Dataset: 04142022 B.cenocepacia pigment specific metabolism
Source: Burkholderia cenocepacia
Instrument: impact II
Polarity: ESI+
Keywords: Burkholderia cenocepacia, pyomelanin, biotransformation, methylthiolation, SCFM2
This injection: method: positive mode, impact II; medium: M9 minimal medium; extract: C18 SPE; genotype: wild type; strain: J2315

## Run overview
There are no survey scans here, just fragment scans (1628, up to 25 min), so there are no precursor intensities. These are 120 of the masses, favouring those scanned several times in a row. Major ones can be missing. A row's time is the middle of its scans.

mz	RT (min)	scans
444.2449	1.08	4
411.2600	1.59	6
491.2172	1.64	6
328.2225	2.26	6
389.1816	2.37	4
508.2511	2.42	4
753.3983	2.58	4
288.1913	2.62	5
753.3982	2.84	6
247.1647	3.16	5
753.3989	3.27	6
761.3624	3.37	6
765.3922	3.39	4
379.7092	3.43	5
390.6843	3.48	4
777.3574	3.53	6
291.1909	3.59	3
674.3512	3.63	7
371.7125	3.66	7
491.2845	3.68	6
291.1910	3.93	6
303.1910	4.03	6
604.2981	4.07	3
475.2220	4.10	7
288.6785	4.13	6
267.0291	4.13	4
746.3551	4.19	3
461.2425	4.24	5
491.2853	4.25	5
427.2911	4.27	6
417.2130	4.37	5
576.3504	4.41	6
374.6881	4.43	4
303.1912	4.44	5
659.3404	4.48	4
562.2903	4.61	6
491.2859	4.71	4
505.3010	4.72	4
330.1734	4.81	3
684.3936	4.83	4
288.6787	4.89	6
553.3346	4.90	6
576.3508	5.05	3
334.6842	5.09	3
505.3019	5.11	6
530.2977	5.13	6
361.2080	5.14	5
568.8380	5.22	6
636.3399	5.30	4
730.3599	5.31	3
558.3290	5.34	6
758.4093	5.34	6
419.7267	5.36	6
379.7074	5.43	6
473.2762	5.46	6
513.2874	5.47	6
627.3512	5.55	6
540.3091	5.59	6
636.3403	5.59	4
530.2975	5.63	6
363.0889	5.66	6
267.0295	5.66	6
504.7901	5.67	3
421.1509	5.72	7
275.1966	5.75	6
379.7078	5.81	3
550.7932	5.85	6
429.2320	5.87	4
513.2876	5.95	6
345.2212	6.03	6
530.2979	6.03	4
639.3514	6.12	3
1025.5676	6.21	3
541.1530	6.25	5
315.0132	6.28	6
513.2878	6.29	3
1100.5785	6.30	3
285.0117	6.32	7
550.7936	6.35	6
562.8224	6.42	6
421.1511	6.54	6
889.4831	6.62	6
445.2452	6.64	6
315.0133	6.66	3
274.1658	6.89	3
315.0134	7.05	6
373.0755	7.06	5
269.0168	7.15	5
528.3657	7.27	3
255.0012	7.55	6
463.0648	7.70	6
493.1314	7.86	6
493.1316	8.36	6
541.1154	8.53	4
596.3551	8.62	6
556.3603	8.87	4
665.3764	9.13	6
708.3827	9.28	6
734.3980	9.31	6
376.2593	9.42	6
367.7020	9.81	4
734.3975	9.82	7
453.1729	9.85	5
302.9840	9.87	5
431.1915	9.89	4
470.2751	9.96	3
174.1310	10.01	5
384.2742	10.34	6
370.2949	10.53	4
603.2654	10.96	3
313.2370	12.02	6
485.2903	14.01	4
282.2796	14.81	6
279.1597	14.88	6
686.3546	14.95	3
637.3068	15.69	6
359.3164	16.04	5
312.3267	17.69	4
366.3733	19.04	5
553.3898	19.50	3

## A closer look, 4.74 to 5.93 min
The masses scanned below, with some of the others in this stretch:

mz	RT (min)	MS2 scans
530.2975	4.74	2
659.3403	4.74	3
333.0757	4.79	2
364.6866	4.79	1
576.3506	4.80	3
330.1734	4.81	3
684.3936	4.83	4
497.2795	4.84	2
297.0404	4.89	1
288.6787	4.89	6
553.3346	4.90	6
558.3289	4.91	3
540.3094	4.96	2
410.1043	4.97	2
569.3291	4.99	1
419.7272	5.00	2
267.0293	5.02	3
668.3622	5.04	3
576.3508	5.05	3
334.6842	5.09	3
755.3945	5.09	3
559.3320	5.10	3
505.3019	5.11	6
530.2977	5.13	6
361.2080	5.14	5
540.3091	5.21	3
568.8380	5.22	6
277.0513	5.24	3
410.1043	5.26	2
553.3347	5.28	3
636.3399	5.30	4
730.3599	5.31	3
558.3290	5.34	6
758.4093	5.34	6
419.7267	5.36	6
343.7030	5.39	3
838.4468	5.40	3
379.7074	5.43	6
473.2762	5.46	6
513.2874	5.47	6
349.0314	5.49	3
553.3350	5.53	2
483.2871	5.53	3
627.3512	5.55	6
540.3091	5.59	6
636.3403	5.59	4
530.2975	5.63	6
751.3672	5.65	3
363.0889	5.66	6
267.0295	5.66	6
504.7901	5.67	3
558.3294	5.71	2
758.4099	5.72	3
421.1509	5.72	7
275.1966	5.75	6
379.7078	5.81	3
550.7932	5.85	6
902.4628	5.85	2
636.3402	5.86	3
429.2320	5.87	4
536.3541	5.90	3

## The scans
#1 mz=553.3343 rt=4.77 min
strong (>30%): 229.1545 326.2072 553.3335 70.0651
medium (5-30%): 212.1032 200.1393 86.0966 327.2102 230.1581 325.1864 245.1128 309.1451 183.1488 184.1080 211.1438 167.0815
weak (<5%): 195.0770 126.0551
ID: Likely formula C26H44N6O7 ([M+H]+, ion C26H45N6O7+). Confidence 0.99. Likely class: Polypeptides.
Peak assignments:
  553.3335 precursor
  326.2072 C16H28N3O4+
  325.1864 C15H25N4O4+
  309.1451 C15H21N2O5+
  245.1128 C10H17N2O5+
  229.1545 C11H21N2O3+
  212.1032 C9H14N3O3+
  211.1438 C11H19N2O2+
  200.1393 C9H18N3O2+
  195.0770 C9H11N2O3+
  184.1080 C8H14N3O2+
  183.1488 C10H19N2O+
  167.0815 C8H11N2O2+
  126.0551 C6H8NO2+
  86.0966 C5H12N+
  70.0651 C4H8N+

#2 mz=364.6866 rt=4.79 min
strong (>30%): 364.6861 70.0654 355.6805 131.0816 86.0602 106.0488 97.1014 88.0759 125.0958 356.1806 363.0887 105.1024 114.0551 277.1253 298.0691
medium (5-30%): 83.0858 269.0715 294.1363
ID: Low-mass fragments fit 131.0816 C5H11N2O2+, 114.0551 C5H8NO2+, 105.1024 C4H13N2O+, 97.1014 C7H13+, 88.0759 C4H10NO+, 86.0602 C4H8NO+, 83.0858 C6H11+, 70.0654 C4H8N+. Commonly read as 70.0654 (proline immonium), though other structures fit. Formula: undetermined. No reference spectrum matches.

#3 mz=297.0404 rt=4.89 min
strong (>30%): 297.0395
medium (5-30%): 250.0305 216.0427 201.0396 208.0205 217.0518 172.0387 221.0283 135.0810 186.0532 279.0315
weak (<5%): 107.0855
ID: Formula: undetermined. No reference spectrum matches.

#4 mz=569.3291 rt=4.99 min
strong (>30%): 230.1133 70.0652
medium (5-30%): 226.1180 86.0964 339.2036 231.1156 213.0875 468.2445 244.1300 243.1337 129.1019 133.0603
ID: Low-mass fragments fit 86.0964 C5H12N+, 70.0652 C4H8N+. Commonly read as 70.0652 (proline immonium), though other structures fit. Formula: undetermined. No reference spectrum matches.

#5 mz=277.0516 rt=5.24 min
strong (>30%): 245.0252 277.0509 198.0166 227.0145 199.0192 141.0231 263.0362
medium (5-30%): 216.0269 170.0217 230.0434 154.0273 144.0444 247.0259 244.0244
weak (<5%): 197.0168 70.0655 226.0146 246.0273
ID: Probably not a sample metabolite as such: calcium adduct ion, CaC10H18O4Cl+. Confidence 0.58.

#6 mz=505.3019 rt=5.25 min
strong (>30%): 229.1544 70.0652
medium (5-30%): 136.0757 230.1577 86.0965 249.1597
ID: Tentatively CCC(C)C(NC(=O)C1CCCN1C(=O)C(NC(=O)C(N)Cc1ccc(O)cc1)C(C)CC)C(=O)O or a related isomer (C26H40N4O6, [M+H]+). Confidence 0.53.
Peak assignments:
  249.1597 C14H21N2O2+
  229.1544 C11H21N2O3+
  136.0757 C8H10NO+
  86.0965 C5H12N+
  70.0652 C4H8N+

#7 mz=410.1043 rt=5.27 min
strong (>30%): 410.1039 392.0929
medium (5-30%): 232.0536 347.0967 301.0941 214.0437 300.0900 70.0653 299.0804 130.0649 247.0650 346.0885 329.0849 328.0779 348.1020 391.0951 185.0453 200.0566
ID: Neutral losses: H2O to 392.0929, CH2O2 + H2O to 346.0885. Low-mass fragments fit 130.0649 C9H8N+, 70.0653 C4H8N+. Commonly read as 130.0649 (indole methylene), 70.0653 (proline immonium), though other structures fit. Formula: undetermined. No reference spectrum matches.

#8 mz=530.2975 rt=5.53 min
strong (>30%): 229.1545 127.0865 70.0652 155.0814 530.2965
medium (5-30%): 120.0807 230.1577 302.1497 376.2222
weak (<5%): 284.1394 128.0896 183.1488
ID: Likely formula C27H39N5O6 ([M+H]+, ion C27H40N5O6+). Confidence 1.00. Likely class: Polypeptides.
Peak assignments:
  530.2965 precursor
  376.2222 C20H30N3O4+
  302.1497 C16H20N3O3+
  284.1394 C16H18N3O2+
  229.1545 C11H21N2O3+
  183.1488 C10H19N2O+
  155.0814 C7H11N2O2+
  127.0865 C6H11N2O+
  120.0807 C8H10N+
  70.0652 C4H8N+
Candidates for C27H39N5O6 [M+H]+, with the chance of each:
  CCC(C)C(NC(=O)C1CCCN1C(=O)C(Cc1ccccc1)NC(=O)C1CCCN1C(=O)CN)C(=O)O 49%
  CC(C)CC(NC(=O)C1CCCN1C(=O)C(Cc1ccccc1)NC(=O)C1CCCN1C(=O)CN)C(=O)O 21%
  not listed 30%

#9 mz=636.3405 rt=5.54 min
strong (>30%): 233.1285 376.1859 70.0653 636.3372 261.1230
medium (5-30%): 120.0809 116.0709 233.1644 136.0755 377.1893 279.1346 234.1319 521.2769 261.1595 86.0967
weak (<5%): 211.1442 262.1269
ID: Likely formula C34H45N5O7 ([M+H]+, ion C34H46N5O7+). Confidence 0.98.
Peak assignments:
  636.3372 precursor
  521.2769 C29H37N4O5+
  376.1859 C19H26N3O5+
  279.1346 C14H19N2O4+
  261.1595 C15H21N2O2+
  261.1230 C14H17N2O3+
  233.1644 C14H21N2O+
  233.1285 C13H17N2O2+
  211.1442 C11H19N2O2+
  136.0755 C8H10NO+
  120.0809 C8H10N+
  116.0709 C5H10NO2+
  86.0967 C5H12N+
  70.0653 C4H8N+
Candidates for C34H45N5O7 [M+H]+, with the chance of each:
  CCC(C)C(NC(=O)C(N)Cc1ccccc1)C(=O)N1CCCC1C(=O)NC(Cc1ccc(O)cc1)C(=O)N1CCCC1C(=O)O (in silico) 7%
  CC(C)CC(NC(=O)C(N)Cc1ccccc1)C(=O)N1CCCC1C(=O)NC(Cc1ccc(O)cc1)C(=O)N1CCCC1C(=O)O (in silico) 3%
  not listed 90%

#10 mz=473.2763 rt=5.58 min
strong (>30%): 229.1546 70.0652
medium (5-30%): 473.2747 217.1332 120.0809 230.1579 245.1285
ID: Composition C25H37N4O5+; not identified further. Confidence 0.94. Likely class: Polypeptides.
Peak assignments:
  473.2747 precursor
  245.1285 C14H17N2O2+
  229.1546 C11H21N2O3+
  217.1332 C13H17N2O+
  120.0809 C8H10N+
  70.0652 C4H8N+

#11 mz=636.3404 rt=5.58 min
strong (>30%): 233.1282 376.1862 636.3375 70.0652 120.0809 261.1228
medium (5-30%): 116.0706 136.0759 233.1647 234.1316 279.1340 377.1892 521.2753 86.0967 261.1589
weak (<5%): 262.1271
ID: Likely formula C34H45N5O7 ([M+H]+, ion C34H46N5O7+). Confidence 0.98.
Peak assignments:
  636.3375 precursor
  521.2753 C29H37N4O5+
  376.1862 C19H26N3O5+
  279.1340 C14H19N2O4+
  261.1228 C14H17N2O3+
  233.1647 C14H21N2O+
  233.1282 C13H17N2O2+
  136.0759 C8H10NO+
  120.0809 C8H10N+
  116.0706 C5H10NO2+
  86.0967 C5H12N+
  70.0652 C4H8N+
Candidates for C34H45N5O7 [M+H]+, with the chance of each:
  CCC(C)C(NC(=O)C(N)Cc1ccccc1)C(=O)N1CCCC1C(=O)NC(Cc1ccc(O)cc1)C(=O)N1CCCC1C(=O)O (in silico) 7%
  CC(C)CC(NC(=O)C(N)Cc1ccccc1)C(=O)N1CCCC1C(=O)NC(Cc1ccc(O)cc1)C(=O)N1CCCC1C(=O)O (in silico) 3%
  not listed 90%

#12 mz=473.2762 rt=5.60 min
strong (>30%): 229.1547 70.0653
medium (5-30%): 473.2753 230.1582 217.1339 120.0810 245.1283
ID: Composition C25H37N4O5+; not identified further. Confidence 0.94. Likely class: Polypeptides.
Peak assignments:
  473.2753 precursor
  245.1283 C14H17N2O2+
  229.1547 C11H21N2O3+
  217.1339 C13H17N2O+
  120.0810 C8H10N+
  70.0653 C4H8N+

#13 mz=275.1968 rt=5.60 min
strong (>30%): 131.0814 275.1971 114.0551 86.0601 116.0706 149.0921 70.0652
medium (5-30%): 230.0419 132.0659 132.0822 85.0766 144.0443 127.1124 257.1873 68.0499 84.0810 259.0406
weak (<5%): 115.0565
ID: Likely formula C13H26N2O4 ([M+H]+, ion C13H27N2O4+). Confidence 0.99. Likely class: Carboxylic acids and derivatives.
Peak assignments:
  275.1971 precursor
  257.1873 C13H25N2O3+ loss of H2O
  149.0921 C5H13N2O3+
  132.0659 C5H10NO3+
  131.0814 C5H11N2O2+
  127.1124 C8H15O+
  116.0706 C5H10NO2+
  114.0551 C5H8NO2+
  86.0601 C4H8NO+
  85.0766 C4H9N2+
  84.0810 C5H10N+
  70.0652 C4H8N+
  68.0499 C4H6N+
Candidates for C13H26N2O4 [M+H]+, with the chance of each:
  CCCCCCCC(=O)N(O)CCCC(N)C(=O)O (in silico) 13%
  not listed 87%

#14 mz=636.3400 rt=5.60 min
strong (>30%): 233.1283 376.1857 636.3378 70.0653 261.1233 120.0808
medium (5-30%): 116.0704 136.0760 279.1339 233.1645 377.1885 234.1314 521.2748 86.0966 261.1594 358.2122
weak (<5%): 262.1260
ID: Likely formula C34H45N5O7 ([M+H]+, ion C34H46N5O7+). Confidence 0.98.
Peak assignments:
  636.3378 precursor
  521.2748 C29H37N4O5+
  376.1857 C19H26N3O5+
  358.2122 C20H28N3O3+
  279.1339 C14H19N2O4+
  261.1594 C15H21N2O2+
  261.1233 C14H17N2O3+
  233.1645 C14H21N2O+
  233.1283 C13H17N2O2+
  136.0760 C8H10NO+
  120.0808 C8H10N+
  116.0704 C5H10NO2+
  86.0966 C5H12N+
  70.0653 C4H8N+
Candidates for C34H45N5O7 [M+H]+, with the chance of each:
  CCC(C)C(NC(=O)C(N)Cc1ccccc1)C(=O)N1CCCC1C(=O)NC(Cc1ccc(O)cc1)C(=O)N1CCCC1C(=O)O (in silico) 7%
  CC(C)CC(NC(=O)C(N)Cc1ccccc1)C(=O)N1CCCC1C(=O)NC(Cc1ccc(O)cc1)C(=O)N1CCCC1C(=O)O (in silico) 3%
  not listed 90%

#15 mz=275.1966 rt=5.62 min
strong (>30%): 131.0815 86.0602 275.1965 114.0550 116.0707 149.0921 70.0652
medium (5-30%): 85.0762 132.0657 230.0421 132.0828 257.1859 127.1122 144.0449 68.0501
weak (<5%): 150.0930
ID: Likely formula C13H26N2O4 ([M+H]+, ion C13H27N2O4+). Confidence 1.00. Likely class: Carboxylic acids and derivatives.
Peak assignments:
  275.1965 precursor
  257.1859 C13H25N2O3+ loss of H2O
  149.0921 C5H13N2O3+
  132.0657 C5H10NO3+
  131.0815 C5H11N2O2+
  127.1122 C8H15O+
  116.0707 C5H10NO2+
  114.0550 C5H8NO2+
  86.0602 C4H8NO+
  85.0762 C4H9N2+
  70.0652 C4H8N+
  68.0501 C4H6N+
Candidates for C13H26N2O4 [M+H]+, with the chance of each:
  CCCCCCCC(=O)N(O)CCCC(N)C(=O)O (in silico) 13%
  not listed 87%

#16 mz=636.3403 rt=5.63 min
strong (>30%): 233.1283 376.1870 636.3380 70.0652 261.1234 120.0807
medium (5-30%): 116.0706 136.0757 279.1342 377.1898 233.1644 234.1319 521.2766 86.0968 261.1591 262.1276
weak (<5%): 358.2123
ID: Likely formula C34H45N5O7 ([M+H]+, ion C34H46N5O7+). Confidence 0.98.
Peak assignments:
  636.3380 precursor
  521.2766 C29H37N4O5+
  376.1870 C19H26N3O5+
  358.2123 C20H28N3O3+
  279.1342 C14H19N2O4+
  261.1234 C14H17N2O3+
  233.1644 C14H21N2O+
  233.1283 C13H17N2O2+
  136.0757 C8H10NO+
  120.0807 C8H10N+
  116.0706 C5H10NO2+
  86.0968 C5H12N+
  70.0652 C4H8N+
Candidates for C34H45N5O7 [M+H]+, with the chance of each:
  CCC(C)C(NC(=O)C(N)Cc1ccccc1)C(=O)N1CCCC1C(=O)NC(Cc1ccc(O)cc1)C(=O)N1CCCC1C(=O)O (in silico) 7%
  CC(C)CC(NC(=O)C(N)Cc1ccccc1)C(=O)N1CCCC1C(=O)NC(Cc1ccc(O)cc1)C(=O)N1CCCC1C(=O)O (in silico) 3%
  not listed 90%

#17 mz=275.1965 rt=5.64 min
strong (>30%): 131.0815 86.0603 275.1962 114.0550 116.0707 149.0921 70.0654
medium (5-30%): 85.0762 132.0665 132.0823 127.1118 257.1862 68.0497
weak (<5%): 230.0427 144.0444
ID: Composition C13H27N2O4+; not identified further. Confidence 1.00. Likely class: Carboxylic acids and derivatives.
Peak assignments:
  275.1962 precursor
  257.1862 C13H25N2O3+ loss of H2O
  149.0921 C5H13N2O3+
  132.0665 C5H10NO3+
  131.0815 C5H11N2O2+
  127.1118 C8H15O+
  116.0707 C5H10NO2+
  114.0550 C5H8NO2+
  86.0603 C4H8NO+
  85.0762 C4H9N2+
  70.0654 C4H8N+
  68.0497 C4H6N+

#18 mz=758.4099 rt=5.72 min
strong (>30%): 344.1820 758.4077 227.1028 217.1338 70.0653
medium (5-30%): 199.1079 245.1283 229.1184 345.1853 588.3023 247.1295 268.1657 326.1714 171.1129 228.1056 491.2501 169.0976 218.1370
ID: Likely formula C37H55N7O10 ([M+H]+, ion C37H56N7O10+). Confidence 0.86. Likely class: Carboxylic acids and derivatives.
Peak assignments:
  758.4077 precursor
  491.2501 C24H35N4O7+
  268.1657 C13H22N3O3+
  245.1283 C14H17N2O2+
  229.1184 C10H17N2O4+
  227.1028 C10H15N2O4+
  217.1338 C13H17N2O+
  199.1079 C9H15N2O3+
  171.1129 C8H15N2O2+
  169.0976 C8H13N2O2+
  70.0653 C4H8N+
Candidates for C37H55N7O10 [M+H]+, with the chance of each:
  CC(NC(=O)C(N)C(C)C)C(=O)N1CCCC1C(=O)NC(Cc1ccccc1)C(=O)N1CCCC1C(=O)NC(CCC(=O)O)C(=O)NC(C(=O)O)C(C)C (in silico) 22%
  not listed 78%

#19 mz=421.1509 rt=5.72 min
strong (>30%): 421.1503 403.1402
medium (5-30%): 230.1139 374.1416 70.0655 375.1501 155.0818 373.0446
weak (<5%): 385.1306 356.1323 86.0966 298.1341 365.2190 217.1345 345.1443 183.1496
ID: Neutral losses: H2O to 403.1402, 2 H2O to 385.1306. Low-mass fragments fit 155.0818 C7H11N2O2+, 86.0966 C5H12N+, 70.0655 C4H8N+. Commonly read as 70.0655 (proline immonium), though other structures fit. Formula: undetermined. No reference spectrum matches.

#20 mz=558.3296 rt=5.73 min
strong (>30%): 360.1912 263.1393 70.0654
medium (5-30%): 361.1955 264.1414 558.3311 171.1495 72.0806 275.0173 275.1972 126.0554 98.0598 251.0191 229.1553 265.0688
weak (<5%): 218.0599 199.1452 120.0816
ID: [M+H]+ of C29H43N5O6; probably CC(C)C(N)C(=O)NC(C(=O)N1CCCC1C(=O)N1CCCC1C(=O)NC(Cc1ccccc1)C(=O)O)C(C)C or a near isomer. Confidence 0.79. Likely class: Polypeptides.
Peak assignments:
  558.3311 precursor
  360.1912 C19H26N3O4+
  275.1972 C13H27N2O4+
  263.1393 C14H19N2O3+
  229.1553 C11H21N2O3+
  218.0599 C15H8NO+
  199.1452 C10H19N2O2+
  171.1495 C9H19N2O+
  126.0554 C6H8NO2+
  120.0816 C8H10N+
  98.0598 C5H8NO+
  72.0806 C4H10N+
  70.0654 C4H8N+

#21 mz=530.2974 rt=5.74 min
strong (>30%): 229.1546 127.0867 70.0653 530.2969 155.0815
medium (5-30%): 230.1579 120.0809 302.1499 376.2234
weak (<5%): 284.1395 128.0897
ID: Likely formula C27H39N5O6 ([M+H]+, ion C27H40N5O6+). Confidence 1.00. Likely class: Polypeptides.
Peak assignments:
  530.2969 precursor
  376.2234 C20H30N3O4+
  302.1499 C16H20N3O3+
  284.1395 C16H18N3O2+
  229.1546 C11H21N2O3+
  155.0815 C7H11N2O2+
  127.0867 C6H11N2O+
  120.0809 C8H10N+
  70.0653 C4H8N+
Candidates for C27H39N5O6 [M+H]+, with the chance of each:
  CCC(C)C(NC(=O)C1CCCN1C(=O)C(Cc1ccccc1)NC(=O)C1CCCN1C(=O)CN)C(=O)O 49%
  CC(C)CC(NC(=O)C1CCCN1C(=O)C(Cc1ccccc1)NC(=O)C1CCCN1C(=O)CN)C(=O)O 21%
  not listed 30%

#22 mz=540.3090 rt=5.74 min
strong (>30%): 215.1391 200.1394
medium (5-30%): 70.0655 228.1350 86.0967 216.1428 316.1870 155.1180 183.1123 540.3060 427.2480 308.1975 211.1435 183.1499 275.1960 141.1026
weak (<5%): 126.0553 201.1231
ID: Low-mass fragments fit 141.1026 C7H13N2O+, 86.0967 C5H12N+, 70.0655 C4H8N+. Commonly read as 86.0967 (leucine or isoleucine immonium), 70.0655 (proline immonium), though other structures fit. Formula: undetermined. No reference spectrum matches.

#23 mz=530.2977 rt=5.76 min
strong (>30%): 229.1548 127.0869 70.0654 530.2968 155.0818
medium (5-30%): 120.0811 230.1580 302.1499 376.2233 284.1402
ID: Likely formula C27H39N5O6 ([M+H]+, ion C27H40N5O6+). Confidence 1.00. Likely class: Polypeptides.
Peak assignments:
  530.2968 precursor
  376.2233 C20H30N3O4+
  302.1499 C16H20N3O3+
  284.1402 C16H18N3O2+
  229.1548 C11H21N2O3+
  155.0818 C7H11N2O2+
  127.0869 C6H11N2O+
  120.0811 C8H10N+
  70.0654 C4H8N+
Candidates for C27H39N5O6 [M+H]+, with the chance of each:
  CCC(C)C(NC(=O)C1CCCN1C(=O)C(Cc1ccccc1)NC(=O)C1CCCN1C(=O)CN)C(=O)O 49%
  CC(C)CC(NC(=O)C1CCCN1C(=O)C(Cc1ccccc1)NC(=O)C1CCCN1C(=O)CN)C(=O)O 21%
  not listed 30%

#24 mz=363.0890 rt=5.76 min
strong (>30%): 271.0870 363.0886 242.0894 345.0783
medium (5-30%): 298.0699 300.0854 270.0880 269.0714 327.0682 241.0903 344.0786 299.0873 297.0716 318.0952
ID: Neutral losses: H2O to 345.0783, 2 H2O to 327.0682. Formula: undetermined. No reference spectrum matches.

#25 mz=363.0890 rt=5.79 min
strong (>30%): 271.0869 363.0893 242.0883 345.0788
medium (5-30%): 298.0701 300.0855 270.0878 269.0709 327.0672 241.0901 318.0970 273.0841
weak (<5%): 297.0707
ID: Neutral losses: H2O to 345.0788, 2 H2O to 327.0672. Formula: undetermined. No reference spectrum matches.

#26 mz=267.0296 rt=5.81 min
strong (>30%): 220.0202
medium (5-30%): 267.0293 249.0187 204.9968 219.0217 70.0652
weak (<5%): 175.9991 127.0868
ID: Neutral losses: H2O to 249.0187. Low-mass fragments fit 70.0652 C4H8N+. Formula: undetermined. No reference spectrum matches.

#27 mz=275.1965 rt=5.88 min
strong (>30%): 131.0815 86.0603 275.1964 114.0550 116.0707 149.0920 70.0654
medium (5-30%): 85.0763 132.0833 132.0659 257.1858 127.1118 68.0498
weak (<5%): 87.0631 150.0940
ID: Composition C13H27N2O4+; not identified further. Confidence 1.00. Likely class: Carboxylic acids and derivatives.
Peak assignments:
  275.1964 precursor
  257.1858 C13H25N2O3+ loss of H2O
  149.0920 C5H13N2O3+
  132.0659 C5H10NO3+
  131.0815 C5H11N2O2+
  127.1118 C8H15O+
  116.0707 C5H10NO2+
  114.0550 C5H8NO2+
  86.0603 C4H8NO+
  85.0763 C4H9N2+
  70.0654 C4H8N+
  68.0498 C4H6N+

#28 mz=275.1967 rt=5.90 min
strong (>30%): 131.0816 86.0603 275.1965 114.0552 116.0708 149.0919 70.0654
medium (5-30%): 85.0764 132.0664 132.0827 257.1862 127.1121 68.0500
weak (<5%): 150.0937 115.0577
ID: Composition C13H27N2O4+; not identified further. Confidence 1.00. Likely class: Carboxylic acids and derivatives.
Peak assignments:
  275.1965 precursor
  257.1862 C13H25N2O3+ loss of H2O
  149.0919 C5H13N2O3+
  132.0664 C5H10NO3+
  131.0816 C5H11N2O2+
  127.1121 C8H15O+
  116.0708 C5H10NO2+
  114.0552 C5H8NO2+
  86.0603 C4H8NO+
  85.0764 C4H9N2+
  70.0654 C4H8N+
  68.0500 C4H6N+

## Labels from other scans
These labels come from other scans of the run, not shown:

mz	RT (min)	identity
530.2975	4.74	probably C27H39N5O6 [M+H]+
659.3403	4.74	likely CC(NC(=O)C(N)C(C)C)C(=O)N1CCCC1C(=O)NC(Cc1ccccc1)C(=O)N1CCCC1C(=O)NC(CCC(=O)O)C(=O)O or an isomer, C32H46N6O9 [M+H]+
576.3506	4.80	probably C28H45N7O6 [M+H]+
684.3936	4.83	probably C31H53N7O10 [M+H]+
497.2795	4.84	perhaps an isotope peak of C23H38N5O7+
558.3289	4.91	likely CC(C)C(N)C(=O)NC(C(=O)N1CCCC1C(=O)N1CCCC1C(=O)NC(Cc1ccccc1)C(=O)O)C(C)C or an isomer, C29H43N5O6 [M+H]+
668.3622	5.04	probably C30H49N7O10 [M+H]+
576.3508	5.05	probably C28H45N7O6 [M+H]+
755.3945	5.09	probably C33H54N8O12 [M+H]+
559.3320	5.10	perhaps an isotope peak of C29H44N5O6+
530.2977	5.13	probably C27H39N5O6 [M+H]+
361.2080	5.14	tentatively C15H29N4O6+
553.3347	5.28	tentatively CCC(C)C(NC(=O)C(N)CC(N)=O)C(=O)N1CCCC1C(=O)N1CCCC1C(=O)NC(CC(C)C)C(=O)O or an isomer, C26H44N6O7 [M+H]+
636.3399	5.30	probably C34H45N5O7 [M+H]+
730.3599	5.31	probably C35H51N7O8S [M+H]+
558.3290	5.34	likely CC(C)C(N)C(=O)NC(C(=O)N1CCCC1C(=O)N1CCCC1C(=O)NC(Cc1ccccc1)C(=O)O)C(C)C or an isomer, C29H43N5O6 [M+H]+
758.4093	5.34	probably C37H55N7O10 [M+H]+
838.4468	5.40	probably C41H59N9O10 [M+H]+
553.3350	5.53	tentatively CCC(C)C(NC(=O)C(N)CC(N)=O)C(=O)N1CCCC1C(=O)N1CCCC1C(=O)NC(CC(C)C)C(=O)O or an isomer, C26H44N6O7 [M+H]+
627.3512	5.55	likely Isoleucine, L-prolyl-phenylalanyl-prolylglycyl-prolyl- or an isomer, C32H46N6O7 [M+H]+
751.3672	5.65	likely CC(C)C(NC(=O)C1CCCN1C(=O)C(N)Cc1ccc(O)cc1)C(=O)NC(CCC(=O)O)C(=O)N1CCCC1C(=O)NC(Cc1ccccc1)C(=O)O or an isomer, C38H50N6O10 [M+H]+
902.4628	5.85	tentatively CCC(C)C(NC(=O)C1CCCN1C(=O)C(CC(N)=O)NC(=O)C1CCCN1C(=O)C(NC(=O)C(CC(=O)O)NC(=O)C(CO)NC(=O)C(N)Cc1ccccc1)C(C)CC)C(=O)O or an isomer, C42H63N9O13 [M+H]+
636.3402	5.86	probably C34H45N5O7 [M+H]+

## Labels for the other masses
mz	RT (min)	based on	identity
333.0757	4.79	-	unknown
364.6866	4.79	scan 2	unknown
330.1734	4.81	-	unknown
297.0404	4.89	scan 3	unknown
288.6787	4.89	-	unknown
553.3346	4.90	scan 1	probably C26H44N6O7 [M+H]+
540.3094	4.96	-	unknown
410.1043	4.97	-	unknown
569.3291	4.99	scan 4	unknown
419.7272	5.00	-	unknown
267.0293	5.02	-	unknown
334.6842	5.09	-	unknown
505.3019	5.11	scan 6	tentatively CCC(C)C(NC(=O)C1CCCN1C(=O)C(NC(=O)C(N)Cc1ccc(O)cc1)C(C)CC)C(=O)O or an isomer, C26H40N4O6 [M+H]+
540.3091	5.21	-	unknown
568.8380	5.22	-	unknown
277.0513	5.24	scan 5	probably a calcium adduct ion
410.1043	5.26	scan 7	unknown
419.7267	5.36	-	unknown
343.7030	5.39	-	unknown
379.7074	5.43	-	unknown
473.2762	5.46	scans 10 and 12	C25H37N4O5+
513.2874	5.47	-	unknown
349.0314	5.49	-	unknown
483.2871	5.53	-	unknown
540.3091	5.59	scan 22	unknown
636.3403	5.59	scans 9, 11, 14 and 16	probably C34H45N5O7 [M+H]+
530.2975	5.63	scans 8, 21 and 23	probably C27H39N5O6 [M+H]+
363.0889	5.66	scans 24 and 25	unknown
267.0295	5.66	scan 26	unknown
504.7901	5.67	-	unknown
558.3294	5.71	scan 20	likely CC(C)C(N)C(=O)NC(C(=O)N1CCCC1C(=O)N1CCCC1C(=O)NC(Cc1ccccc1)C(=O)O)C(C)C or an isomer, C29H43N5O6 [M+H]+
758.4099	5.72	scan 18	probably C37H55N7O10 [M+H]+
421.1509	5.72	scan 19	unknown
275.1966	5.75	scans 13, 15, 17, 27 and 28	probably C13H26N2O4 [M+H]+
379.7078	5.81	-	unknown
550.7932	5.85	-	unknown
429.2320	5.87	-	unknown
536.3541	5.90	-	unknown